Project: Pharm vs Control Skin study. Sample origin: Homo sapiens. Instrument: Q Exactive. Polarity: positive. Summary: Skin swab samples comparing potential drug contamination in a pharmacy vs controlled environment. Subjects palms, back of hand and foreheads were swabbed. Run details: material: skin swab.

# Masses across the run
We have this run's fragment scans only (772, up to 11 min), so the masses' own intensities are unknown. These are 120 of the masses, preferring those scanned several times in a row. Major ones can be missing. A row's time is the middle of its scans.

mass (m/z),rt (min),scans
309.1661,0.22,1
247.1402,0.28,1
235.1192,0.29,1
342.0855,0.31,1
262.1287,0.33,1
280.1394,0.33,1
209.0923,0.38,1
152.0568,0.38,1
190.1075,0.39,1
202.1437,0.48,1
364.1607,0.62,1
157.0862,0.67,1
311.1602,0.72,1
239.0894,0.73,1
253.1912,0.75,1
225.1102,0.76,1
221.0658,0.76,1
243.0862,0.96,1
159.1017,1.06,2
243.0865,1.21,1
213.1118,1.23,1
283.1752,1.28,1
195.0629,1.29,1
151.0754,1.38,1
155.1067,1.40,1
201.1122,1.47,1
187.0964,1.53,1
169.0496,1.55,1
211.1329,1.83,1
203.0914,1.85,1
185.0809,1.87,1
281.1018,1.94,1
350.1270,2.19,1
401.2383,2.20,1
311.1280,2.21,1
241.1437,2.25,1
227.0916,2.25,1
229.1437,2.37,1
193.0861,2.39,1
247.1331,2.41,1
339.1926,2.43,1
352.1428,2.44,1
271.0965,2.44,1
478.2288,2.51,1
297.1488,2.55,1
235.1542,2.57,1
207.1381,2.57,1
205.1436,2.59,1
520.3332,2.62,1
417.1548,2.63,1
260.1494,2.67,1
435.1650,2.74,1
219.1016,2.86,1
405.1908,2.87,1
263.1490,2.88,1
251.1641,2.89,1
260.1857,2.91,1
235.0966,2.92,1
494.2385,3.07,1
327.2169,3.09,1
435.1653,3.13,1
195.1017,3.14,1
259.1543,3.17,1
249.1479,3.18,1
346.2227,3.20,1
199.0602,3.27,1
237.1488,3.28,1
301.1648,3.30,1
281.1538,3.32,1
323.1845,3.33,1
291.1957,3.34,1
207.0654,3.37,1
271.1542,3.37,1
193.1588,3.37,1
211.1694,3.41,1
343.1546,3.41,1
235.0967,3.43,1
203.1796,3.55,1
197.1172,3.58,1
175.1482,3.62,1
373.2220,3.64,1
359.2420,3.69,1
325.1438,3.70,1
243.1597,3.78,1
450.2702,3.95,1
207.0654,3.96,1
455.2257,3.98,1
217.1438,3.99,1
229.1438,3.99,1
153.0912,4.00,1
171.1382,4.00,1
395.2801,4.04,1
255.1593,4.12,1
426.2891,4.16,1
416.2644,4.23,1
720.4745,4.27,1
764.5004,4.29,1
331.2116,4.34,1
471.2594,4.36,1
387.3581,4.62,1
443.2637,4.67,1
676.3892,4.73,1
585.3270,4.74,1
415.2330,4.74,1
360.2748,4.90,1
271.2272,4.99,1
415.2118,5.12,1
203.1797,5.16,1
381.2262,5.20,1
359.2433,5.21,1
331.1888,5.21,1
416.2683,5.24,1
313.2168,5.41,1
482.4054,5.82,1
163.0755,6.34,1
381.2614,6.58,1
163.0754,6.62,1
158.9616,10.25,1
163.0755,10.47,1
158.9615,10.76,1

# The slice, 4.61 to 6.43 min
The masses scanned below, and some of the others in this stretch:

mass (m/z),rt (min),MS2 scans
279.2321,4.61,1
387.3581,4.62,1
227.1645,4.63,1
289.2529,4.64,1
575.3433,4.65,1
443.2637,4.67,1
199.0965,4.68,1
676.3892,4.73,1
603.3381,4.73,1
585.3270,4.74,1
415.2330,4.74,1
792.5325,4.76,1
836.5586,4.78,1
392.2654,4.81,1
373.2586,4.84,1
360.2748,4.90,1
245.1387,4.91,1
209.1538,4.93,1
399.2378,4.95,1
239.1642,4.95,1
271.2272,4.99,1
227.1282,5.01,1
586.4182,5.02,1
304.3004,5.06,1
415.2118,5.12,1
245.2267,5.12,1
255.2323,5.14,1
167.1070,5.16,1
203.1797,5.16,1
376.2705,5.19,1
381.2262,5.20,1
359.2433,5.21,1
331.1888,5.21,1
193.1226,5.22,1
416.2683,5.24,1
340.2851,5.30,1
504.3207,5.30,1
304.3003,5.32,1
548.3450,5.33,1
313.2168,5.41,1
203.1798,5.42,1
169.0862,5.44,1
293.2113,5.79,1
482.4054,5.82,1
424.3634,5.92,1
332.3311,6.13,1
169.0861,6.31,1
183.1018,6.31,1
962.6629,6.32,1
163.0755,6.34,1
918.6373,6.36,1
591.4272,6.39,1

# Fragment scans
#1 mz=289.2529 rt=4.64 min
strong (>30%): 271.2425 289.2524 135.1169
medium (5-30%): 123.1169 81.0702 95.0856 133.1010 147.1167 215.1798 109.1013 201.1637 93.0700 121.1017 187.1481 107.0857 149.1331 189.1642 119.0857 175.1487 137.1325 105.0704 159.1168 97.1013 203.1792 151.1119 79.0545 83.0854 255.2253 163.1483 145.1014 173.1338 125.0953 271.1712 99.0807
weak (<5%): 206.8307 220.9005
Ion formula C20H33O+; adduct and structure open.
Peak assignments: 289.2524 C20H33O+ precursor; 271.2425 C20H31+ loss of H2O; 215.1798 C16H23+ loss of C4H10O; 203.1792 C15H23+ loss of C5H10O; 201.1637 C15H21+ loss of C5H12O; 189.1642 C14H21+; 187.1481 C14H19+; 175.1487 C13H19+; 163.1483 C12H19+; 159.1168 C12H15+; 151.1119 C10H15O+; 149.1331 C11H17+; 147.1167 C11H15+; 145.1014 C11H13+; 137.1325 C10H17+; 135.1169 C10H15+; 133.1010 C10H13+; 125.0953 C8H13O+; 123.1169 C9H15+; 121.1017 C9H13+; 119.0857 C9H11+; 109.1013 C8H13+; 107.0857 C8H11+; 105.0704 C8H9+; 99.0807 C6H11O+; 97.1013 C7H13+; 95.0856 C7H11+; 93.0700 C7H9+; 83.0854 C6H11+; 81.0702 C6H9+; 79.0545 C6H7+

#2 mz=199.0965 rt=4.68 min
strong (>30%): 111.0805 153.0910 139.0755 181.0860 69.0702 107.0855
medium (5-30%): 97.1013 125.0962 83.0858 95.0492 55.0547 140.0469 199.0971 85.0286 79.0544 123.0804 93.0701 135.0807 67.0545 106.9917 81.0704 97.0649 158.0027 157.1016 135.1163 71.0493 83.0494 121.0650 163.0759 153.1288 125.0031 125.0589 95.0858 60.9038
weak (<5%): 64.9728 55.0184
Likely formula C10H14O4 ([M+H]+, ion C10H15O4+).
Peak assignments: 199.0971 C10H15O4+ precursor; 181.0860 C10H13O3+ loss of H2O; 163.0759 C10H11O2+ loss of 2 H2O; 153.0910 C9H13O2+ loss of CH2O2; 140.0469 C7H8O3+•; 139.0755 C8H11O2+ loss of C2H4O2; 135.0807 C9H11O+ loss of CH2O2 + H2O; 125.0962 C8H13O+ loss of C2H2O3; 125.0589 C7H9O2+ loss of C3H6O2; 123.0804 C8H11O+ loss of C2H4O3; 121.0650 C8H9O+ loss of C2H6O3; 111.0805 C7H11O+ loss of C3H4O3; 107.0855 C8H11+ loss of C2H4O4; 97.1013 C7H13+; 97.0649 C6H9O+; 95.0858 C7H11+; 95.0492 C6H7O+; 93.0701 C7H9+; 85.0286 C4H5O2+; 83.0858 C6H11+; 83.0494 C5H7O+; 81.0704 C6H9+; 79.0544 C6H7+; 71.0493 C4H7O+; 69.0702 C5H9+; 67.0545 C5H7+; 55.0547 C4H7+; 55.0184 C3H3O+

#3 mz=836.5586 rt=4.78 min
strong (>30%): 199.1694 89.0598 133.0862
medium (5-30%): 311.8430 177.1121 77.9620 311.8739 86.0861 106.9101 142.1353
Fragments with one fitting formula: 133.0862 C6H13O3+, 89.0598 C4H9O2+. Commonly read as 133.0862 (polyethylene glycol unit), 89.0598 (polyethylene glycol unit), though other structures fit. No formula scored well. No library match.

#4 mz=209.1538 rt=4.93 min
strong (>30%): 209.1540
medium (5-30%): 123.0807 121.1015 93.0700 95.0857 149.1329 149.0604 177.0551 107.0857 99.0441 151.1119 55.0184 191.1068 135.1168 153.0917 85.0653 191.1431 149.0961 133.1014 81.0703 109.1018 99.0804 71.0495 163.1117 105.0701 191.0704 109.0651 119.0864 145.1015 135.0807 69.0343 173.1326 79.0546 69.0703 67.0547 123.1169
Ion formula C13H21O2+; adduct and structure open.
Peak assignments: 209.1540 C13H21O2+ precursor; 191.1431 C13H19O+ loss of H2O; 173.1326 C13H17+ loss of 2 H2O; 163.1117 C11H15O+ loss of C2H6O; 153.0917 C9H13O2+ loss of C4H8; 151.1119 C10H15O+ loss of C3H6O; 149.1329 C11H17+ loss of C2H4O2; 149.0961 C10H13O+ loss of C3H8O; 145.1015 C11H13+; 135.1168 C10H15+ loss of C3H6O2; 135.0807 C9H11O+ loss of C4H10O; 133.1014 C10H13+ loss of C3H8O2; 123.1169 C9H15+ loss of C4H6O2; 123.0807 C8H11O+ loss of C5H10O; 121.1015 C9H13+ loss of C4H8O2; 119.0864 C9H11+ loss of C4H10O2; 109.1018 C8H13+; 109.0651 C7H9O+; 107.0857 C8H11+; 105.0701 C8H9+; 99.0804 C6H11O+; 99.0441 C5H7O2+; 95.0857 C7H11+; 93.0700 C7H9+; 85.0653 C5H9O+; 81.0703 C6H9+; 79.0546 C6H7+; 71.0495 C4H7O+; 69.0703 C5H9+; 69.0343 C4H5O+; 67.0547 C5H7+; 55.0184 C3H3O+

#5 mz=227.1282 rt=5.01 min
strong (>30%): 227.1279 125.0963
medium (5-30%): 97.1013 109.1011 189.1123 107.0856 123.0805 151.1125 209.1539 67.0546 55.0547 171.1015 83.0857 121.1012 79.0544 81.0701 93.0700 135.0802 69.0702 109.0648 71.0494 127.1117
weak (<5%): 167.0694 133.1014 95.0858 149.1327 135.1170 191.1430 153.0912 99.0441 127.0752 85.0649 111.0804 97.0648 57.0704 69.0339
Ion formula C12H19O4+; adduct and structure open. May be an in-source fragment.
Peak assignments: 227.1279 C12H19O4+ precursor; 189.1123 C9H17O4+ loss of C3H2; 171.1015 C9H15O3+ loss of C3H4O; 167.0694 C9H11O3+ loss of C3H8O; 153.0912 C9H13O2+ loss of C3H6O2; 151.1125 C10H15O+ loss of C2H4O3; 149.1327 C11H17+ loss of CH2O4; 135.1170 C10H15+ loss of C2H4O4; 135.0802 C9H11O+ loss of C3H8O3; 133.1014 C10H13+ loss of C2H6O4; 127.1117 C8H15O+; 127.0752 C7H11O2+; 125.0963 C8H13O+; 123.0805 C8H11O+; 121.1012 C9H13+; 111.0804 C7H11O+; 109.1011 C8H13+; 109.0648 C7H9O+; 107.0856 C8H11+; 99.0441 C5H7O2+; 97.1013 C7H13+; 97.0648 C6H9O+; 95.0858 C7H11+; 93.0700 C7H9+; 85.0649 C5H9O+; 83.0857 C6H11+; 81.0701 C6H9+; 79.0544 C6H7+; 71.0494 C4H7O+; 69.0702 C5H9+; 69.0339 C4H5O+; 67.0546 C5H7+; 57.0704 C4H9+; 55.0547 C4H7+

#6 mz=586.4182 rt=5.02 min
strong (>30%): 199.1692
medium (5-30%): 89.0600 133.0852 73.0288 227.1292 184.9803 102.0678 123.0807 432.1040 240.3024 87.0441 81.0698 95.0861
[M+NH4]+ of C28H56O11; best candidate, uncertain: CCCCCCCCCC(=O)OCCOCCOCCOCCOCCOCCOCCOCCOCCO.
Peak assignments: 199.1692 C12H23O2+; 133.0852 C6H13O3+; 123.0807 C8H11O+; 95.0861 C7H11+; 89.0600 C4H9O2+; 87.0441 C4H7O2+; 81.0698 C6H9+; 73.0288 C3H5O2+
Ranked candidates for C28H56O11 [M+NH4]+: CCCCCCCCCC(=O)OCCOCCOCCOCCOCCOCCOCCOCCOCCO: 68%; something else: 32%

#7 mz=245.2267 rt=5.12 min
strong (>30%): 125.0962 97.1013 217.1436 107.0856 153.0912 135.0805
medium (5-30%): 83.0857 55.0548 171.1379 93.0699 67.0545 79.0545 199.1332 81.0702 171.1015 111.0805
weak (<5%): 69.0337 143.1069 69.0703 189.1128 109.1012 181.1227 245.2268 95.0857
Tentative composition C18H29+. The call may need more than this one scan. Some main peaks are unassigned, so the spectrum may be mixed.

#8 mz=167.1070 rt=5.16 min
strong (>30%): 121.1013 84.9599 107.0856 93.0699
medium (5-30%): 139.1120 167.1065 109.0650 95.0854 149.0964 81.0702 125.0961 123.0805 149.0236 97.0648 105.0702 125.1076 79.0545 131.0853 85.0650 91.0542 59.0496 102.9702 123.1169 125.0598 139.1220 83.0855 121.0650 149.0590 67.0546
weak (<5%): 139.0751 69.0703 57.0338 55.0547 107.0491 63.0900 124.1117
Ion formula C10H15O2+; adduct and structure open.
Peak assignments: 167.1065 C10H15O2+ precursor; 149.0964 C10H13O+ loss of H2O; 139.1120 C9H15O+ loss of CO; 139.0751 C8H11O2+ loss of C2H4; 131.0853 C10H11+ loss of 2 H2O; 125.0961 C8H13O+ loss of C2H2O; 125.0598 C7H9O2+ loss of C3H6; 123.1169 C9H15+ loss of CO2; 123.0805 C8H11O+ loss of C2H4O; 121.1013 C9H13+ loss of CH2O2; 121.0650 C8H9O+ loss of C2H6O; 109.0650 C7H9O+ loss of C3H6O; 107.0856 C8H11+ loss of C2H4O2; 105.0702 C8H9+ loss of C2H6O2; 97.0648 C6H9O+ loss of C4H6O; 95.0854 C7H11+ loss of C3H4O2; 93.0699 C7H9+ loss of C3H6O2; 91.0542 C7H7+ loss of C3H8O2; 85.0650 C5H9O+ loss of C5H6O; 83.0855 C6H11+ loss of C4H4O2; 81.0702 C6H9+ loss of C4H6O2; 79.0545 C6H7+ loss of C4H8O2; 69.0703 C5H9+ loss of C5H6O2; 67.0546 C5H7+; 59.0496 C3H7O+

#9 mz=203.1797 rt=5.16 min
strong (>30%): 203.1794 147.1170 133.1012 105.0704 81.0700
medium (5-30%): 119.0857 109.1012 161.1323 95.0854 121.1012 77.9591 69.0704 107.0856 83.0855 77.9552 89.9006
Ion formula C15H23+; adduct and structure open.
Peak assignments: 203.1794 C15H23+ precursor; 161.1323 C12H17+ loss of C3H6; 147.1170 C11H15+ loss of C4H8; 133.1012 C10H13+ loss of C5H10; 121.1012 C9H13+ loss of C6H10; 119.0857 C9H11+ loss of C6H12; 109.1012 C8H13+ loss of C7H10; 107.0856 C8H11+ loss of C7H12; 105.0704 C8H9+ loss of C7H14; 95.0854 C7H11+; 83.0855 C6H11+; 81.0700 C6H9+; 69.0704 C5H9+

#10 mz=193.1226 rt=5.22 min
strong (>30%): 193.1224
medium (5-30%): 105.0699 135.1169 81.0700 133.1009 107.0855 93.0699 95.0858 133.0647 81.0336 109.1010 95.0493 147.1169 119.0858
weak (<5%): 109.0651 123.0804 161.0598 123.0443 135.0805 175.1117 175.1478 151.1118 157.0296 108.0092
Ion formula C12H17O2+; adduct and structure open.
Peak assignments: 193.1224 C12H17O2+ precursor; 175.1117 C12H15O+ loss of H2O; 151.1118 C10H15O+ loss of C2H2O; 147.1169 C11H15+ loss of CH2O2; 135.1169 C10H15+ loss of C2H2O2; 135.0805 C9H11O+ loss of C3H6O; 133.1009 C10H13+ loss of C2H4O2; 133.0647 C9H9O+ loss of C3H8O; 123.0804 C8H11O+ loss of C4H6O; 123.0443 C7H7O2+ loss of C5H10; 119.0858 C9H11+ loss of C3H6O2; 109.1010 C8H13+ loss of C4H4O2; 109.0651 C7H9O+ loss of C5H8O; 107.0855 C8H11+ loss of C4H6O2; 105.0699 C8H9+ loss of C4H8O2; 95.0858 C7H11+ loss of C5H6O2; 95.0493 C6H7O+ loss of C6H10O; 93.0699 C7H9+; 81.0700 C6H9+; 81.0336 C5H5O+

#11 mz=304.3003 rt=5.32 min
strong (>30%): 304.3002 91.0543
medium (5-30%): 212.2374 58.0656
[M]+ of C21H38N: Benzododecinium, CCCCCCCCCCCC[N+](C)(C)Cc1ccccc1, or an isomer much like it.
Peak assignments: 304.3002 C21H38N+ precursor; 212.2374 C14H30N+ loss of C7H8; 91.0543 C7H7+; 58.0656 C3H8N+

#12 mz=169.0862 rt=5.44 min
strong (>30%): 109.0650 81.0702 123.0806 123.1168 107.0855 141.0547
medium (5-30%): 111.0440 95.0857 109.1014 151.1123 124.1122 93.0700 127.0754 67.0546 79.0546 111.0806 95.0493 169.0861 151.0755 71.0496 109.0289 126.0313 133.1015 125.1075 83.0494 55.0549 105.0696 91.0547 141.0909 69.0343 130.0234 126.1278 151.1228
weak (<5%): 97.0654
Likely formula C9H12O3 ([M+H]+, ion C9H13O3+).
Peak assignments: 169.0861 C9H13O3+ precursor; 151.0755 C9H11O2+ loss of H2O; 141.0909 C8H13O2+ loss of CO; 141.0547 C7H9O3+ loss of C2H4; 127.0754 C7H11O2+ loss of C2H2O; 123.0806 C8H11O+ loss of CH2O2; 111.0806 C7H11O+ loss of C2H2O2; 111.0440 C6H7O2+ loss of C3H6O; 109.0650 C7H9O+ loss of C2H4O2; 109.0289 C6H5O2+ loss of C3H8O; 107.0855 C8H11+ loss of CH2O3; 105.0696 C8H9+ loss of CH2O2 + H2O; 97.0654 C6H9O+ loss of C3H4O2; 95.0857 C7H11+ loss of C2H2O3; 95.0493 C6H7O+ loss of C3H6O2; 93.0700 C7H9+ loss of C2H4O3; 91.0547 C7H7+ loss of C2H6O3; 83.0494 C5H7O+ loss of C4H6O2; 81.0702 C6H9+ loss of C3H4O3; 79.0546 C6H7+ loss of C3H6O3; 71.0496 C4H7O+ loss of C5H6O2; 69.0343 C4H5O+; 67.0546 C5H7+; 55.0549 C4H7+

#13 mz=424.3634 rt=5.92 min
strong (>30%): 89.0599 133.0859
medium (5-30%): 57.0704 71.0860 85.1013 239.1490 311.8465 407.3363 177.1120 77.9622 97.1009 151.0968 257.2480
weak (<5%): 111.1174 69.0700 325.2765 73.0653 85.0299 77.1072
[M+NH4]+ of C22H46O6; a weak lead is Laureth-5, CCCCCCCCCCCCOCCOCCOCCOCCOCCO or something close to it.
Peak assignments: 407.3363 C22H47O6+ loss of NH3; 239.1490 C10H23O6+; 151.0968 C6H15O4+; 111.1174 C8H15+; 97.1009 C7H13+; 85.1013 C6H13+; 71.0860 C5H11+; 57.0704 C4H9+

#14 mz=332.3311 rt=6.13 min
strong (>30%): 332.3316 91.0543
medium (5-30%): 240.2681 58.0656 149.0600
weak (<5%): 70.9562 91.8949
[M]+ of C23H42N: Benzyl-dimethyl-tetradecylammonium, CCCCCCCCCCCCCC[N+](C)(C)Cc1ccccc1, or an isomer much like it. Likely class: Benzene and substituted derivatives.
Peak assignments: 332.3316 C23H42N+ precursor; 240.2681 C16H34N+ loss of C7H8; 91.0543 C7H7+; 58.0656 C3H8N+

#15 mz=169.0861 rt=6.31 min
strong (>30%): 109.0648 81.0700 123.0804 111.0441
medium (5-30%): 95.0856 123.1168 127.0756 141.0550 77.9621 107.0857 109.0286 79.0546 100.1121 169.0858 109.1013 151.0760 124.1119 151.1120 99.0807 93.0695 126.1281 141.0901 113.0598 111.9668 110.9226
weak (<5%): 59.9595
Likely formula C9H12O3 ([M+H]+, ion C9H13O3+).
Peak assignments: 169.0858 C9H13O3+ precursor; 151.0760 C9H11O2+ loss of H2O; 141.0550 C7H9O3+ loss of C2H4; 127.0756 C7H11O2+ loss of C2H2O; 123.0804 C8H11O+ loss of CH2O2; 113.0598 C6H9O2+ loss of C3H4O; 111.0441 C6H7O2+ loss of C3H6O; 109.0648 C7H9O+ loss of C2H4O2; 109.0286 C6H5O2+ loss of C3H8O; 107.0857 C8H11+ loss of CH2O3; 99.0807 C6H11O+ loss of C3H2O2; 95.0856 C7H11+ loss of C2H2O3; 93.0695 C7H9+ loss of C2H4O3; 81.0700 C6H9+ loss of C3H4O3; 79.0546 C6H7+ loss of C3H6O3
Ranked candidates for C9H12O3 [M+H]+: 3-methyl-2-(3-oxobutyl)-2H-furan-5-one, CC(=O)CCC1OC(=O)C=C1C: 24%; CC(=O)CCC1=C(C)COC1=O (in silico): 8%; 3,5-dimethyl-5-(2-oxopropyl)furan-2-one, CC(=O)CC1(C)C=C(C)C(=O)O1: 5%; 2-(3-oxobutyl)cyclopentane-1,3-dione, CC(=O)CCC1C(=O)CCC1=O: 3%; something else: 60%

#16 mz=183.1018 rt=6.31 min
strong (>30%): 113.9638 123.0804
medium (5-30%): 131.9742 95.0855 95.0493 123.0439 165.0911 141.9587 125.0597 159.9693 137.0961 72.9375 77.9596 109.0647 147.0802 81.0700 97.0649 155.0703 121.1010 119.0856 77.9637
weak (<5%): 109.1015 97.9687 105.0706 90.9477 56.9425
Likely formula C10H14O3 ([M+H]+, ion C10H15O3+). Some main peaks are unassigned, so the spectrum may be mixed.

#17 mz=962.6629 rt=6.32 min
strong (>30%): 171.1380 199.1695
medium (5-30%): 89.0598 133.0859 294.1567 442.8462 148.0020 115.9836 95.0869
Fragments with one fitting formula: 171.1380 C10H19O2+, 133.0859 C6H13O3+, 89.0598 C4H9O2+. Commonly read as 133.0859 (polyethylene glycol unit), 89.0598 (polyethylene glycol unit), though other structures fit. No formula scored well. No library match.

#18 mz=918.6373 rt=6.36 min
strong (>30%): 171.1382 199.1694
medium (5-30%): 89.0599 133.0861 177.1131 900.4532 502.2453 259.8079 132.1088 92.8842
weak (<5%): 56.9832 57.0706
Fragments with one fitting formula: 171.1382 C10H19O2+, 133.0861 C6H13O3+, 89.0599 C4H9O2+. Commonly read as 133.0861 (polyethylene glycol unit), 89.0599 (polyethylene glycol unit), though other structures fit. No formula scored well. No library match.

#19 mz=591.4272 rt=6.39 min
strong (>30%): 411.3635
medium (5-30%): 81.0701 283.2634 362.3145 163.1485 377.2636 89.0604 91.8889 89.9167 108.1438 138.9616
Tentative composition C35H59O7+.
Peak assignments: 411.3635 C29H47O+; 283.2634 C18H35O2+; 163.1485 C12H19+; 81.0701 C6H9+

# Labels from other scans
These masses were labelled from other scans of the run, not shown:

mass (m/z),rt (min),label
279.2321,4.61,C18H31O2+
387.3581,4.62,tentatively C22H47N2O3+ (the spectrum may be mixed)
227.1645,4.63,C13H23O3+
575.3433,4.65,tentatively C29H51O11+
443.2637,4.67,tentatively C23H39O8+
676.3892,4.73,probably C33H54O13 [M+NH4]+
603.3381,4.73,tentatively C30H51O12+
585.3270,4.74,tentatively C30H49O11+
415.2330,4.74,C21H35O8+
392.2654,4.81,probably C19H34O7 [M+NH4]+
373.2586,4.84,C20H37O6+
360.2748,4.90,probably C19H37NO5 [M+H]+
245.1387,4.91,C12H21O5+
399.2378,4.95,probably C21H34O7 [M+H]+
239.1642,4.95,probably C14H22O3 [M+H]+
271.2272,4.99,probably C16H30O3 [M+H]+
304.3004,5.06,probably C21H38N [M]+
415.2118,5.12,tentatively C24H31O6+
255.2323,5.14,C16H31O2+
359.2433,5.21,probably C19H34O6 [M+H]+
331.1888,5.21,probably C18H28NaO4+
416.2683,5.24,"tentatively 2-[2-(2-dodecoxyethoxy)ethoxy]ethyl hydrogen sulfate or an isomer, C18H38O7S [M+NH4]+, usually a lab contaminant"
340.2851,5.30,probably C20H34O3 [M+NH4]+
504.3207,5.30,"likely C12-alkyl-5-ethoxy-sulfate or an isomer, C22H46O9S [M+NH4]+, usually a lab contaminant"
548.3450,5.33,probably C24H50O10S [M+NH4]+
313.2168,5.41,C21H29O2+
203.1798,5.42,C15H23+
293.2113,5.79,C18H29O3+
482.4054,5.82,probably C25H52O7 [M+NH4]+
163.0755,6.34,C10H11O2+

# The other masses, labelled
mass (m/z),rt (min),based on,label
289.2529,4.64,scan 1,C20H33O+
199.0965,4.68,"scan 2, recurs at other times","probably C10H14O4 [M+H]+ (perhaps background, or a peak's tail)"
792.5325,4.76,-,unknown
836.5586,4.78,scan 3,unknown
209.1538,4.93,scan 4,C13H21O2+
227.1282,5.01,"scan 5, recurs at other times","C12H19O4+ (perhaps background, or a peak's tail)"
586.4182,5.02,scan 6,"tentatively CCCCCCCCCC(=O)OCCOCCOCCOCCOCCOCCOCCOCCOCCO, C28H56O11 [M+NH4]+, usually a lab contaminant"
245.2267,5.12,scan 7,tentatively C18H29+ (the spectrum may be mixed)
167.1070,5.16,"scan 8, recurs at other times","C10H15O2+ (perhaps background, or a peak's tail)"
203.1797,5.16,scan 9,C15H23+
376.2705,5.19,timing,probably [M+NH4]+ of the molecule that gives 359.2433 (C19H34O6)
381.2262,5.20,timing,probably [M+Na]+ of the molecule that gives 359.2433 (C19H34O6)
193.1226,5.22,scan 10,C12H17O2+
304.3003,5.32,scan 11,"Benzododecinium or an isomer, C21H38N [M]+, usually a lab contaminant"
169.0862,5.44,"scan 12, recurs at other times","probably C9H12O3 [M+H]+ (perhaps background, or a peak's tail)"
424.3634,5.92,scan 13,"tentatively Laureth-5 or an isomer, C22H46O6 [M+NH4]+, usually a lab contaminant"
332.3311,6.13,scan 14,"Benzyl-dimethyl-tetradecylammonium or an isomer, C23H42N [M]+, usually a lab contaminant"
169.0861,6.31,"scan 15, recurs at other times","probably C9H12O3 [M+H]+ (perhaps background, or a peak's tail)"
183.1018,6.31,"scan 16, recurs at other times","probably C10H14O3 [M+H]+ (the spectrum may be mixed) (perhaps background, or a peak's tail)"
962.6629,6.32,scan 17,unknown
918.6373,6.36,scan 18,unknown
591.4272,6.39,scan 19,tentatively C35H59O7+

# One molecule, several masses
- At 5.21 min, 3 masses probably come from one molecule, C19H34O6: 359.2433 [M+H]+, 381.2262 [M+Na]+ and 376.2705 [M+NH4]+.